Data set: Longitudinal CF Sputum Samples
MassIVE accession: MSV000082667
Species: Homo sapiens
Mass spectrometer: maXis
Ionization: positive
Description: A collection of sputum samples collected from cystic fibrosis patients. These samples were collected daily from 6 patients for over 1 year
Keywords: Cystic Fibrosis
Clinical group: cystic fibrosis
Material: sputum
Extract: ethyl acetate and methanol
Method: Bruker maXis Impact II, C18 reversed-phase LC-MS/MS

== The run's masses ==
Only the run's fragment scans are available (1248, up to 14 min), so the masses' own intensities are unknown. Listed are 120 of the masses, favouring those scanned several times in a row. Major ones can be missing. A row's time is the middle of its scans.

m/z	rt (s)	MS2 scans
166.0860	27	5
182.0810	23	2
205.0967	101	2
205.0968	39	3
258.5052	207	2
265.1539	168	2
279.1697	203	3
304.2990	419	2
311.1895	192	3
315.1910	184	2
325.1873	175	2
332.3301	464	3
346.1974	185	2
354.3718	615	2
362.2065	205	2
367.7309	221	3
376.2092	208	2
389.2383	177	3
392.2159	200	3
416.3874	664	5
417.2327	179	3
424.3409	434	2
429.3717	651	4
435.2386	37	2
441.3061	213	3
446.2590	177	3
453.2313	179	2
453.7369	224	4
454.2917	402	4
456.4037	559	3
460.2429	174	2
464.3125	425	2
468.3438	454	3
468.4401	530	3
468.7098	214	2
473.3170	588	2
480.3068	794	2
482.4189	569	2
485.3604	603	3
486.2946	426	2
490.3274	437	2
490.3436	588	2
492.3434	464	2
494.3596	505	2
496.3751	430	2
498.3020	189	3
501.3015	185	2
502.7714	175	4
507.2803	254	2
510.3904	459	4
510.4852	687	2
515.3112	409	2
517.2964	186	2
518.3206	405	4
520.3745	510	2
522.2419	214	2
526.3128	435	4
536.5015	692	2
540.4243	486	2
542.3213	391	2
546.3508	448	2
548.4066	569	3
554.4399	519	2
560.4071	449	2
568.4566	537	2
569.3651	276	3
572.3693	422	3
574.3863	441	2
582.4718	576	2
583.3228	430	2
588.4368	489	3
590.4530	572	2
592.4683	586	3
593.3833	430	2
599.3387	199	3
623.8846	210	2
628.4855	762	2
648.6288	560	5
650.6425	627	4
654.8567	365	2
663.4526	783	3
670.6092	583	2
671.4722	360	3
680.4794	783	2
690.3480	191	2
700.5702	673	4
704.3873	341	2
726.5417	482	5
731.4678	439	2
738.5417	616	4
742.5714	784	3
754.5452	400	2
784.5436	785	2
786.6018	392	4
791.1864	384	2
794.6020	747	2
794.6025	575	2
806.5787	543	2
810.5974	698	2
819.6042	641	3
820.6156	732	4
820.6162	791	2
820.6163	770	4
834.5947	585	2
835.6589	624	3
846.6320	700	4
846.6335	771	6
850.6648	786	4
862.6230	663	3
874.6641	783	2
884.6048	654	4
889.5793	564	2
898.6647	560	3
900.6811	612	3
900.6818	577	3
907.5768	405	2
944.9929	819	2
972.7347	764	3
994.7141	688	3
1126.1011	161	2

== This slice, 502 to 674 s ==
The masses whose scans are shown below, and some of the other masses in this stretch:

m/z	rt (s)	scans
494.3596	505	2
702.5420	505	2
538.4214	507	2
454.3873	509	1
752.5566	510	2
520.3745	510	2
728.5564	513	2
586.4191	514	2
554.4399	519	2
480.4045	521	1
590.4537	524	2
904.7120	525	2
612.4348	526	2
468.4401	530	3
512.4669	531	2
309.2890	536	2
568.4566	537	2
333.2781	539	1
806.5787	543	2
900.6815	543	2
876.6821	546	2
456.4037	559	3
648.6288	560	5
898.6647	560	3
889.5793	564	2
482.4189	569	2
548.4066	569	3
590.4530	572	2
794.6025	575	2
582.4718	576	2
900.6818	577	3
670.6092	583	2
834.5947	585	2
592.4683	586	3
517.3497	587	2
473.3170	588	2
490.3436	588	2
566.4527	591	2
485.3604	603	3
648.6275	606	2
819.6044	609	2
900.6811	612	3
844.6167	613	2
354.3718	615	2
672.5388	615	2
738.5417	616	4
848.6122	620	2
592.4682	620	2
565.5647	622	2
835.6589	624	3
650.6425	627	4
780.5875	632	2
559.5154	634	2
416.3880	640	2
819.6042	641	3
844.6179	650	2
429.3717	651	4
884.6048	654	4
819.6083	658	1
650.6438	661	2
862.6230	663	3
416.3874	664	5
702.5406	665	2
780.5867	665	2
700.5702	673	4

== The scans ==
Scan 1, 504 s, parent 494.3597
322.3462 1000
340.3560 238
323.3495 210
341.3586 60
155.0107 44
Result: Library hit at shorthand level: LPE O-20:1 | C25H52NO6P | [M+H]+. Class: ether lysophosphatidylethanolamine.
Assigned peaks: 155.0107: C3H8O5P+; 322.3462: C22H44N+; 340.3560: C22H46NO+

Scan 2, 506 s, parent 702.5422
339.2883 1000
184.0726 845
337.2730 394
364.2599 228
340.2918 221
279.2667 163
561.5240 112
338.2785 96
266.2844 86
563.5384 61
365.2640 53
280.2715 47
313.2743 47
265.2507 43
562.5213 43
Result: Ion formula C39H77NO7P+; adduct and structure open. Class: Glycerophospholipids.
Assigned peaks: 184.0726: C5H15NO4P+; 266.2844: C18H36N+; 279.2667: C19H35O+; 313.2743: C19H37O3+; 337.2730: C21H37O3+; 339.2883: C21H39O3+; 364.2599: C18H39NO4P+; 561.5240: C37H69O3+; 562.5213: C36H68NO3+; 563.5384: C37H71O3+

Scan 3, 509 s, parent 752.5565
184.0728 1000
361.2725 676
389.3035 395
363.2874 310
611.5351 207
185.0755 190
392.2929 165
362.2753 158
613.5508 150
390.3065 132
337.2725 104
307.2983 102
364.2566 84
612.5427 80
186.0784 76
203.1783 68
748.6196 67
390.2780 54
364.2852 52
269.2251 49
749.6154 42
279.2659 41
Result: Ion formula C43H79NO7P+; adduct and structure open. Class: Glycerophospholipids.
Assigned peaks: 184.0728: C5H15NO4P+; 203.1783: C15H23+; 269.2251: C20H29+; 307.2983: C21H39O+; 337.2725: C21H37O3+; 361.2725: C23H37O3+; 363.2874: C23H39O3+; 364.2852: C22H38NO3+; 389.3035: C25H41O3+

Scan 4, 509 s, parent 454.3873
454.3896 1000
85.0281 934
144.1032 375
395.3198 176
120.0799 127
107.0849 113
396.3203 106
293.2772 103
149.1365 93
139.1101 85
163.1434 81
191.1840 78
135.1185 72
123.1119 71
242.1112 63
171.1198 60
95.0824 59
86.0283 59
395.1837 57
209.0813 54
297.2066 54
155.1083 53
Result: Ion formula C27H52NO4+; adduct and structure open. Class: Fatty Acyls.
Assigned peaks: 85.0281: C4H5O2+; 107.0849: C8H11+; 120.0799: C8H10N+; 297.2066: C17H29O4+; 454.3896: C27H52NO4+ precursor

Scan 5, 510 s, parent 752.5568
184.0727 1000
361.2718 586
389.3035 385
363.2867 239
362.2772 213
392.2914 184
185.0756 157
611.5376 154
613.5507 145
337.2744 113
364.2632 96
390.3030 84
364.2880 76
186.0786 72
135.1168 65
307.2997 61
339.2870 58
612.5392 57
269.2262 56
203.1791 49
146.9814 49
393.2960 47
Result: Ion formula C43H79NO7P+; adduct and structure open. Class: Glycerophospholipids.
Assigned peaks: 135.1168: C10H15+; 184.0727: C5H15NO4P+; 203.1791: C15H23+; 269.2262: C20H29+; 307.2997: C21H39O+; 337.2744: C21H37O3+; 361.2718: C23H37O3+; 364.2632: C25H34NO+; 389.3035: C25H41O3+; 392.2914: C20H43NO4P+; 611.5376: C41H71O3+

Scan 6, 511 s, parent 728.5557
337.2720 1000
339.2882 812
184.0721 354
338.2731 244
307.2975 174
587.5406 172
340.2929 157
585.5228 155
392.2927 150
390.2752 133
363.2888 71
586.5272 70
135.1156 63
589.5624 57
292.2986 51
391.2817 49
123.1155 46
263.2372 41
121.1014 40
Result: Ion formula C41H79NO7P+; adduct and structure open. Class: Glycerophospholipids.
Assigned peaks: 121.1014: C9H13+; 184.0721: C5H15NO4P+; 263.2372: C18H31O+; 292.2986: C20H38N+; 337.2720: C21H37O3+; 339.2882: C21H39O3+; 363.2888: C23H39O3+; 390.2752: C20H41NO4P+; 585.5228: C39H69O3+; 587.5406: C39H71O3+

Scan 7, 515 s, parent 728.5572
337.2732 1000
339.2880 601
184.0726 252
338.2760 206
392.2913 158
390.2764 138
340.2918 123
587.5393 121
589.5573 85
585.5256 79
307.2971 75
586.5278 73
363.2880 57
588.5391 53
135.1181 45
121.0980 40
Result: Ion formula C41H79NO7P+; adduct and structure open. Class: Glycerophospholipids.
Assigned peaks: 184.0726: C5H15NO4P+; 337.2732: C21H37O3+; 339.2880: C21H39O3+; 363.2880: C23H39O3+; 390.2764: C20H41NO4P+; 392.2913: C20H43NO4P+; 585.5256: C39H69O3+; 587.5393: C39H71O3+; 589.5573: C39H73O3+

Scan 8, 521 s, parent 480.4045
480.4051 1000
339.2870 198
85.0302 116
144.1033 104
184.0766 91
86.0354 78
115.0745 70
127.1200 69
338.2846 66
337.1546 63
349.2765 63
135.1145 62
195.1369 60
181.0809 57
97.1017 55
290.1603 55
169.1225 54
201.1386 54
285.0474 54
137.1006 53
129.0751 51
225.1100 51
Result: Low-mass fragments fit 169.1225 C10H17O2+, 97.1017 C7H13+. No confident formula. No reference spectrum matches.

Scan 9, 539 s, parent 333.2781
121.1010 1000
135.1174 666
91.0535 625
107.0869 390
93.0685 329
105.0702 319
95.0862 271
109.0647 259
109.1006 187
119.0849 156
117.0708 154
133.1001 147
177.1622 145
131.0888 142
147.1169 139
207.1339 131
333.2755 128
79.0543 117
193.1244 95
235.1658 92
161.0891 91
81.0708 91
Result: Ion formula C22H37O2+; adduct and structure open.
Assigned peaks: 79.0543: C6H7+; 91.0535: C7H7+; 95.0862: C7H11+; 105.0702: C8H9+; 109.0647: C7H9O+; 109.1006: C8H13+; 119.0849: C9H11+; 121.1010: C9H13+; 133.1001: C10H13+; 135.1174: C10H15+; 147.1169: C11H15+; 333.2755: C22H37O2+ precursor

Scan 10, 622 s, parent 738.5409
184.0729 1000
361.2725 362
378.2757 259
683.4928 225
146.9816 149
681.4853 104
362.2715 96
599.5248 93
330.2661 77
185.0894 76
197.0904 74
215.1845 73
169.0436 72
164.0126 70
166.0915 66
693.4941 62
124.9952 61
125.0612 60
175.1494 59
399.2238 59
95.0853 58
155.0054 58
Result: Likely the lipid PC O-34:5 (C42H76NO7P, [M+H]+).
Assigned peaks: 95.0853: C7H11+; 184.0729: C5H15NO4P+; 361.2725: C23H37O3+; 378.2757: C19H41NO4P+; 681.4853: C39H70O7P+ loss of C3H7N

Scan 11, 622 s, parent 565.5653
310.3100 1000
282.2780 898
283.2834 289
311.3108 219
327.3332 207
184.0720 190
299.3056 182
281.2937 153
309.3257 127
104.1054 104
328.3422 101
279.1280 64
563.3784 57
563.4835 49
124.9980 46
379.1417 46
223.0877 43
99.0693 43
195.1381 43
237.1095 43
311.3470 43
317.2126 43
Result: Tentatively N-[2-(hexadecanoylamino)ethyl]octadecanamide, CCCCCCCCCCCCCCCCCC(=O)NCCNC(=O)CCCCCCCCCCCCCCC or a related isomer (C36H72N2O2, [M+H]+). A better scan would help confirm this.
Assigned peaks: 195.1381: C12H19O2+; 281.2937: C18H37N2+; 282.2780: C18H36NO+; 299.3056: C18H39N2O+; 309.3257: C20H41N2+; 310.3100: C20H40NO+

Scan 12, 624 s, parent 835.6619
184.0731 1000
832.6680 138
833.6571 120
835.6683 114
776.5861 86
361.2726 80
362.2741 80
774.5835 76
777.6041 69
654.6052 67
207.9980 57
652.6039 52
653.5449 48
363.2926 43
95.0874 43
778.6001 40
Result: Ion formula C47H93N2NaO6P+; adduct and structure open. Class: Sphingolipids. A better scan would help confirm this.
Assigned peaks: 207.9980: C3H8NNaO6P+; 835.6683: C47H93N2NaO6P+ precursor

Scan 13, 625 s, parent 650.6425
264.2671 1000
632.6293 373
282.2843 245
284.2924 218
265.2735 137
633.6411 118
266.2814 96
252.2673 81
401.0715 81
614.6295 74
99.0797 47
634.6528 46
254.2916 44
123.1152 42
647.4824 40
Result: Tentatively the lipid Cer 42:1;O2 (C42H83NO3, [M+H]+). A better scan would help confirm this.
Assigned peaks: 99.0797: C6H11O+; 252.2673: C17H34N+; 264.2671: C18H34N+

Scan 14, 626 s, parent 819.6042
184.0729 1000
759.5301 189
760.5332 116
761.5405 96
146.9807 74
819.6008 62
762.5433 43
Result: Likely the lipid PC O-40:7 (C48H84NO7P, [M+H]+). The selected precursor is its M+1 isotope peak.

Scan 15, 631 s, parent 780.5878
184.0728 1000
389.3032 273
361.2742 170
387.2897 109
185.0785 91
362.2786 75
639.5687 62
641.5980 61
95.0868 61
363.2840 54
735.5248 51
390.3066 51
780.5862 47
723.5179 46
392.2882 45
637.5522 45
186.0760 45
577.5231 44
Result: Ion formula probably C45H83NO7P+. Class: Glycerophospholipids.
Assigned peaks: 184.0728: C5H15NO4P+; 361.2742: C23H37O3+; 387.2897: C25H39O3+; 389.3032: C25H41O3+; 639.5687: C43H75O3+; 780.5862: C45H83NO7P+ precursor

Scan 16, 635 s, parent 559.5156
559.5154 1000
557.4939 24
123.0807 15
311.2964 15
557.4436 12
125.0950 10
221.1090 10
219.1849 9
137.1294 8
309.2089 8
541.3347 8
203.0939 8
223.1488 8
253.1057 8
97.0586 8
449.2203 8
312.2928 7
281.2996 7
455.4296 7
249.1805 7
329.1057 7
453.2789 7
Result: Ion formula C34H68N2NaO2+; adduct and structure open. This ion alone may not settle the call.

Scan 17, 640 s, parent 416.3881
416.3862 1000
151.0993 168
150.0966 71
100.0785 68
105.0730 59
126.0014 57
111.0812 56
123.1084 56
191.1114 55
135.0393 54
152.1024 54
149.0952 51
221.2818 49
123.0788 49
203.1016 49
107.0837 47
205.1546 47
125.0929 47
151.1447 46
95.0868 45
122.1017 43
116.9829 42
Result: Ion formula probably C28H50NO+.

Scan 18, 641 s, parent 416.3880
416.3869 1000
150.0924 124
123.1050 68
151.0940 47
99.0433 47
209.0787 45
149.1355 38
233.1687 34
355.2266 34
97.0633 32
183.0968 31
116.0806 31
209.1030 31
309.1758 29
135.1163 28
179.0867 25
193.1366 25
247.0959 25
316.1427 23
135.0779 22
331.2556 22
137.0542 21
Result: Ion formula probably C28H50NO+. A better scan would help confirm this.

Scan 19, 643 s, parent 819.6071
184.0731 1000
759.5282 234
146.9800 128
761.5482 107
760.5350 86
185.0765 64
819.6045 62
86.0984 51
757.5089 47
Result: Tentatively the lipid PC O-40:7 (C48H84NO7P, [M+H]+). The selected precursor is its M+1 isotope peak.

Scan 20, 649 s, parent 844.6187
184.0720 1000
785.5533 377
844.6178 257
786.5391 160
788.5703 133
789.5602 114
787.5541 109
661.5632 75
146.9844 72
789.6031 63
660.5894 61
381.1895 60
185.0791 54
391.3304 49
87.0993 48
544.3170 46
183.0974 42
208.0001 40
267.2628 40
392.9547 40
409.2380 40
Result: Tentatively the lipid PC 42:6 (C50H88NO8P, [M+H-H2O]+).
Assigned peaks: 146.9844: C4H4O4P+; 208.0001: C5H7NO6P+; 409.2380: C26H33O4+; 544.3170: C31H47NO5P+; 786.5391: C46H77NO7P+ loss of C4H10; 844.6178: C50H87NO7P+ precursor

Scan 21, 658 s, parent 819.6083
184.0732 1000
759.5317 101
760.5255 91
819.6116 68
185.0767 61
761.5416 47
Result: Likely the lipid PC O-40:7 (C48H84NO7P, [M+H]+). The selected precursor is its M+1 isotope peak.

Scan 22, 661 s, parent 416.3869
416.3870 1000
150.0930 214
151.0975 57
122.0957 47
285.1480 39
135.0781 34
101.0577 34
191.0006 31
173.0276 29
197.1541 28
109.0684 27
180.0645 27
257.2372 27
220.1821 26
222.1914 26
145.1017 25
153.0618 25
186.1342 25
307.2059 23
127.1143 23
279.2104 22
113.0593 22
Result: Ion formula probably C28H50NO+.

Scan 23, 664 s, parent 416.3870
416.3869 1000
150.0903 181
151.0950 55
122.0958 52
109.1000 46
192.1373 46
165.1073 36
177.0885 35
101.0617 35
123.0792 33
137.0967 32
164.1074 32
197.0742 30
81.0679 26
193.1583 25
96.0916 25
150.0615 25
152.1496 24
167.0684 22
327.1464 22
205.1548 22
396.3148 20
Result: Ion formula probably C28H50NO+. A better scan would help confirm this.

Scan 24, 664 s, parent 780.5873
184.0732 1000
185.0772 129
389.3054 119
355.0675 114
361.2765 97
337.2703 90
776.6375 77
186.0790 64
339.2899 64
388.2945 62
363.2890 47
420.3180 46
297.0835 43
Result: Ion formula probably C45H83NO7P+. Class: Glycerophospholipids.
Assigned peaks: 184.0732: C5H15NO4P+; 339.2899: C21H39O3+; 363.2890: C23H39O3+; 389.3054: C25H41O3+

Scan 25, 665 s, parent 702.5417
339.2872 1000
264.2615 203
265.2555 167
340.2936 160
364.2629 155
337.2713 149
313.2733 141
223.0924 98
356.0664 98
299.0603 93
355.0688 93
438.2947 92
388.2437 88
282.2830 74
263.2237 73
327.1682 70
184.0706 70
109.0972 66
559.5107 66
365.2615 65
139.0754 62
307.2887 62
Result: Ion formula C39H77NO7P+; adduct and structure open.

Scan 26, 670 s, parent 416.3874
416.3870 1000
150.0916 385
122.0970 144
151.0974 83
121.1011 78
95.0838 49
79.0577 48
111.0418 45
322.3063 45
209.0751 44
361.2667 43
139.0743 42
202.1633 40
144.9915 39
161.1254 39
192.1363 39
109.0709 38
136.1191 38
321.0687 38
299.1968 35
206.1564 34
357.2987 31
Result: Ion formula probably C28H50NO+.
Structure candidates for C28H49NO [M+H]+, most likely first: Cc1c(N)cc2c(c1C)OC(C)(CCCC(C)CCCC(C)CCCC(C)C)CC2 (0.08); Cc1cc(N)c(C)c2c1OC(C)(CCCC(C)CCCC(C)CCCC(C)C)CC2 (0.05); CC(C)CCCC(C)C1CCC2C3C(C)CC4N(C)C(=O)CCC4(C)C3CCC12C (0.05); something else (0.82)
Assigned peaks: 121.1011: C9H13+; 122.0970: C8H12N+; 150.0916: C9H12NO+; 416.3870: C28H50NO+ precursor

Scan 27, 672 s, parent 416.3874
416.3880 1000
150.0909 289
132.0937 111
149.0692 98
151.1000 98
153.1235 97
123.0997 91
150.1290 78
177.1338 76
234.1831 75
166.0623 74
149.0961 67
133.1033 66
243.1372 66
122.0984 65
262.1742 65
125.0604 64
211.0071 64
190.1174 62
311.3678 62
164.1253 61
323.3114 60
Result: Ion formula probably C28H50NO+.

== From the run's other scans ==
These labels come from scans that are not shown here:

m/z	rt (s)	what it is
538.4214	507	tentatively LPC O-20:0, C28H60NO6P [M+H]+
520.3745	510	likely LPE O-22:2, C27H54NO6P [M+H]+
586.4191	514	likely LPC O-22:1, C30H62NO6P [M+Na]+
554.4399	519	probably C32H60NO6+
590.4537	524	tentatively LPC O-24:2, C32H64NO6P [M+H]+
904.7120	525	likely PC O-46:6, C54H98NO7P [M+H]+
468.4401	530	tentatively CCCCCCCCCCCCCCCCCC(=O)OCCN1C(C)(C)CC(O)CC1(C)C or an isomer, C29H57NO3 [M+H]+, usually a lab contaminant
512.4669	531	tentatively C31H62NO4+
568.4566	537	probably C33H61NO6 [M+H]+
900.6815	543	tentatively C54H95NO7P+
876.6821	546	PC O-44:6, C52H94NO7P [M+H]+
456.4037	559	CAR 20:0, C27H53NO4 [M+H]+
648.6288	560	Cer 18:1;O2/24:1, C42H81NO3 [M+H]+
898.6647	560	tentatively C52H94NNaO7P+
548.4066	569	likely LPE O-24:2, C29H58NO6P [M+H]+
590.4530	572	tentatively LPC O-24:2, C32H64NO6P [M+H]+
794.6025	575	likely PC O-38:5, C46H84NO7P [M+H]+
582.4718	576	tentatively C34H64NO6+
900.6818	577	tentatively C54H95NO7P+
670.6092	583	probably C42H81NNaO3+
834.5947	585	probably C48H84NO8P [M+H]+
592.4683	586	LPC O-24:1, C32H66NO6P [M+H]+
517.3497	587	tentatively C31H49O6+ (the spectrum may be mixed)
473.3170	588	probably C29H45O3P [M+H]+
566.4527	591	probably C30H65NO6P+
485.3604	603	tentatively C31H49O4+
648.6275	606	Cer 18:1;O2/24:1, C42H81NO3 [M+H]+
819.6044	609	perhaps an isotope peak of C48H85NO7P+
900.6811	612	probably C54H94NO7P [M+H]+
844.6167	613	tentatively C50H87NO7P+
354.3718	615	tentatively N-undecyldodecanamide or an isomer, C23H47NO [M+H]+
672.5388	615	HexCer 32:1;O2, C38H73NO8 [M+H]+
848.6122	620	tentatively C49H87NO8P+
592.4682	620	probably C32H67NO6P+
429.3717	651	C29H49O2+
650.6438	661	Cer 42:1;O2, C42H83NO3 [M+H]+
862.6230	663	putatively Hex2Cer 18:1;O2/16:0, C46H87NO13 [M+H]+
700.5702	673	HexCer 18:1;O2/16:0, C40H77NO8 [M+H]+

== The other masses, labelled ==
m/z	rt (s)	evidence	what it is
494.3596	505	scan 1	putatively LPE O-20:1, C25H52NO6P [M+H]+
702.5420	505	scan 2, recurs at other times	C39H77NO7P+ (perhaps background, or a peak's tail)
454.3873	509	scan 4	C27H52NO4+
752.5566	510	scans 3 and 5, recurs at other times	C43H79NO7P+ (perhaps background, or a peak's tail)
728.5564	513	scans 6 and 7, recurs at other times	C41H79NO7P+ (perhaps background, or a peak's tail)
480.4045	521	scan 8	no label
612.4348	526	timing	probably [M+Na]+ of the molecule that gives 590.4537 (tentatively LPC O-24:2)
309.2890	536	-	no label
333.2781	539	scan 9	C22H37O2+
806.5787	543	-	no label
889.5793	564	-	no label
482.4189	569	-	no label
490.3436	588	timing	probably [M+NH4]+ of the molecule that gives 473.3170 (C29H45O3P)
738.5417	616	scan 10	likely PC O-34:5, C42H76NO7P [M+H]+
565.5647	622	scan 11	tentatively N-[2-(hexadecanoylamino)ethyl]octadecanamide or an isomer, C36H72N2O2 [M+H]+, usually a lab contaminant
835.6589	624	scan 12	probably C47H93N2NaO6P+
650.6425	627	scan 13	tentatively Cer 42:1;O2, C42H83NO3 [M+H]+
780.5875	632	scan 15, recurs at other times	tentatively C45H83NO7P+ (perhaps background, or a peak's tail)
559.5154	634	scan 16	probably C34H68N2NaO2+
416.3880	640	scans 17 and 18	tentatively C28H50NO+
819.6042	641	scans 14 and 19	perhaps an isotope peak of C48H85NO7P+
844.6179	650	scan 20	tentatively PC 42:6, C50H88NO8P [M+H-H2O]+
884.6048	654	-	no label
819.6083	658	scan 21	perhaps an isotope peak of C48H85NO7P+
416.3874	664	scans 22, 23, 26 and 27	tentatively C28H50NO+
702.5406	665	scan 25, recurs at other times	probably C39H77NO7P+ (perhaps background, or a peak's tail)
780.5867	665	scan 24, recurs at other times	tentatively C45H83NO7P+ (perhaps background, or a peak's tail)

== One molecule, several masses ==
- At 524 s, 2 masses probably come from one molecule, tentatively LPC O-24:2 (C32H64NO6P): 590.4537 [M+H]+ and 612.4348 [M+Na]+.
- At 588 s, 2 masses probably come from one molecule, C29H45O3P: 473.3170 [M+H]+ and 490.3436 [M+NH4]+.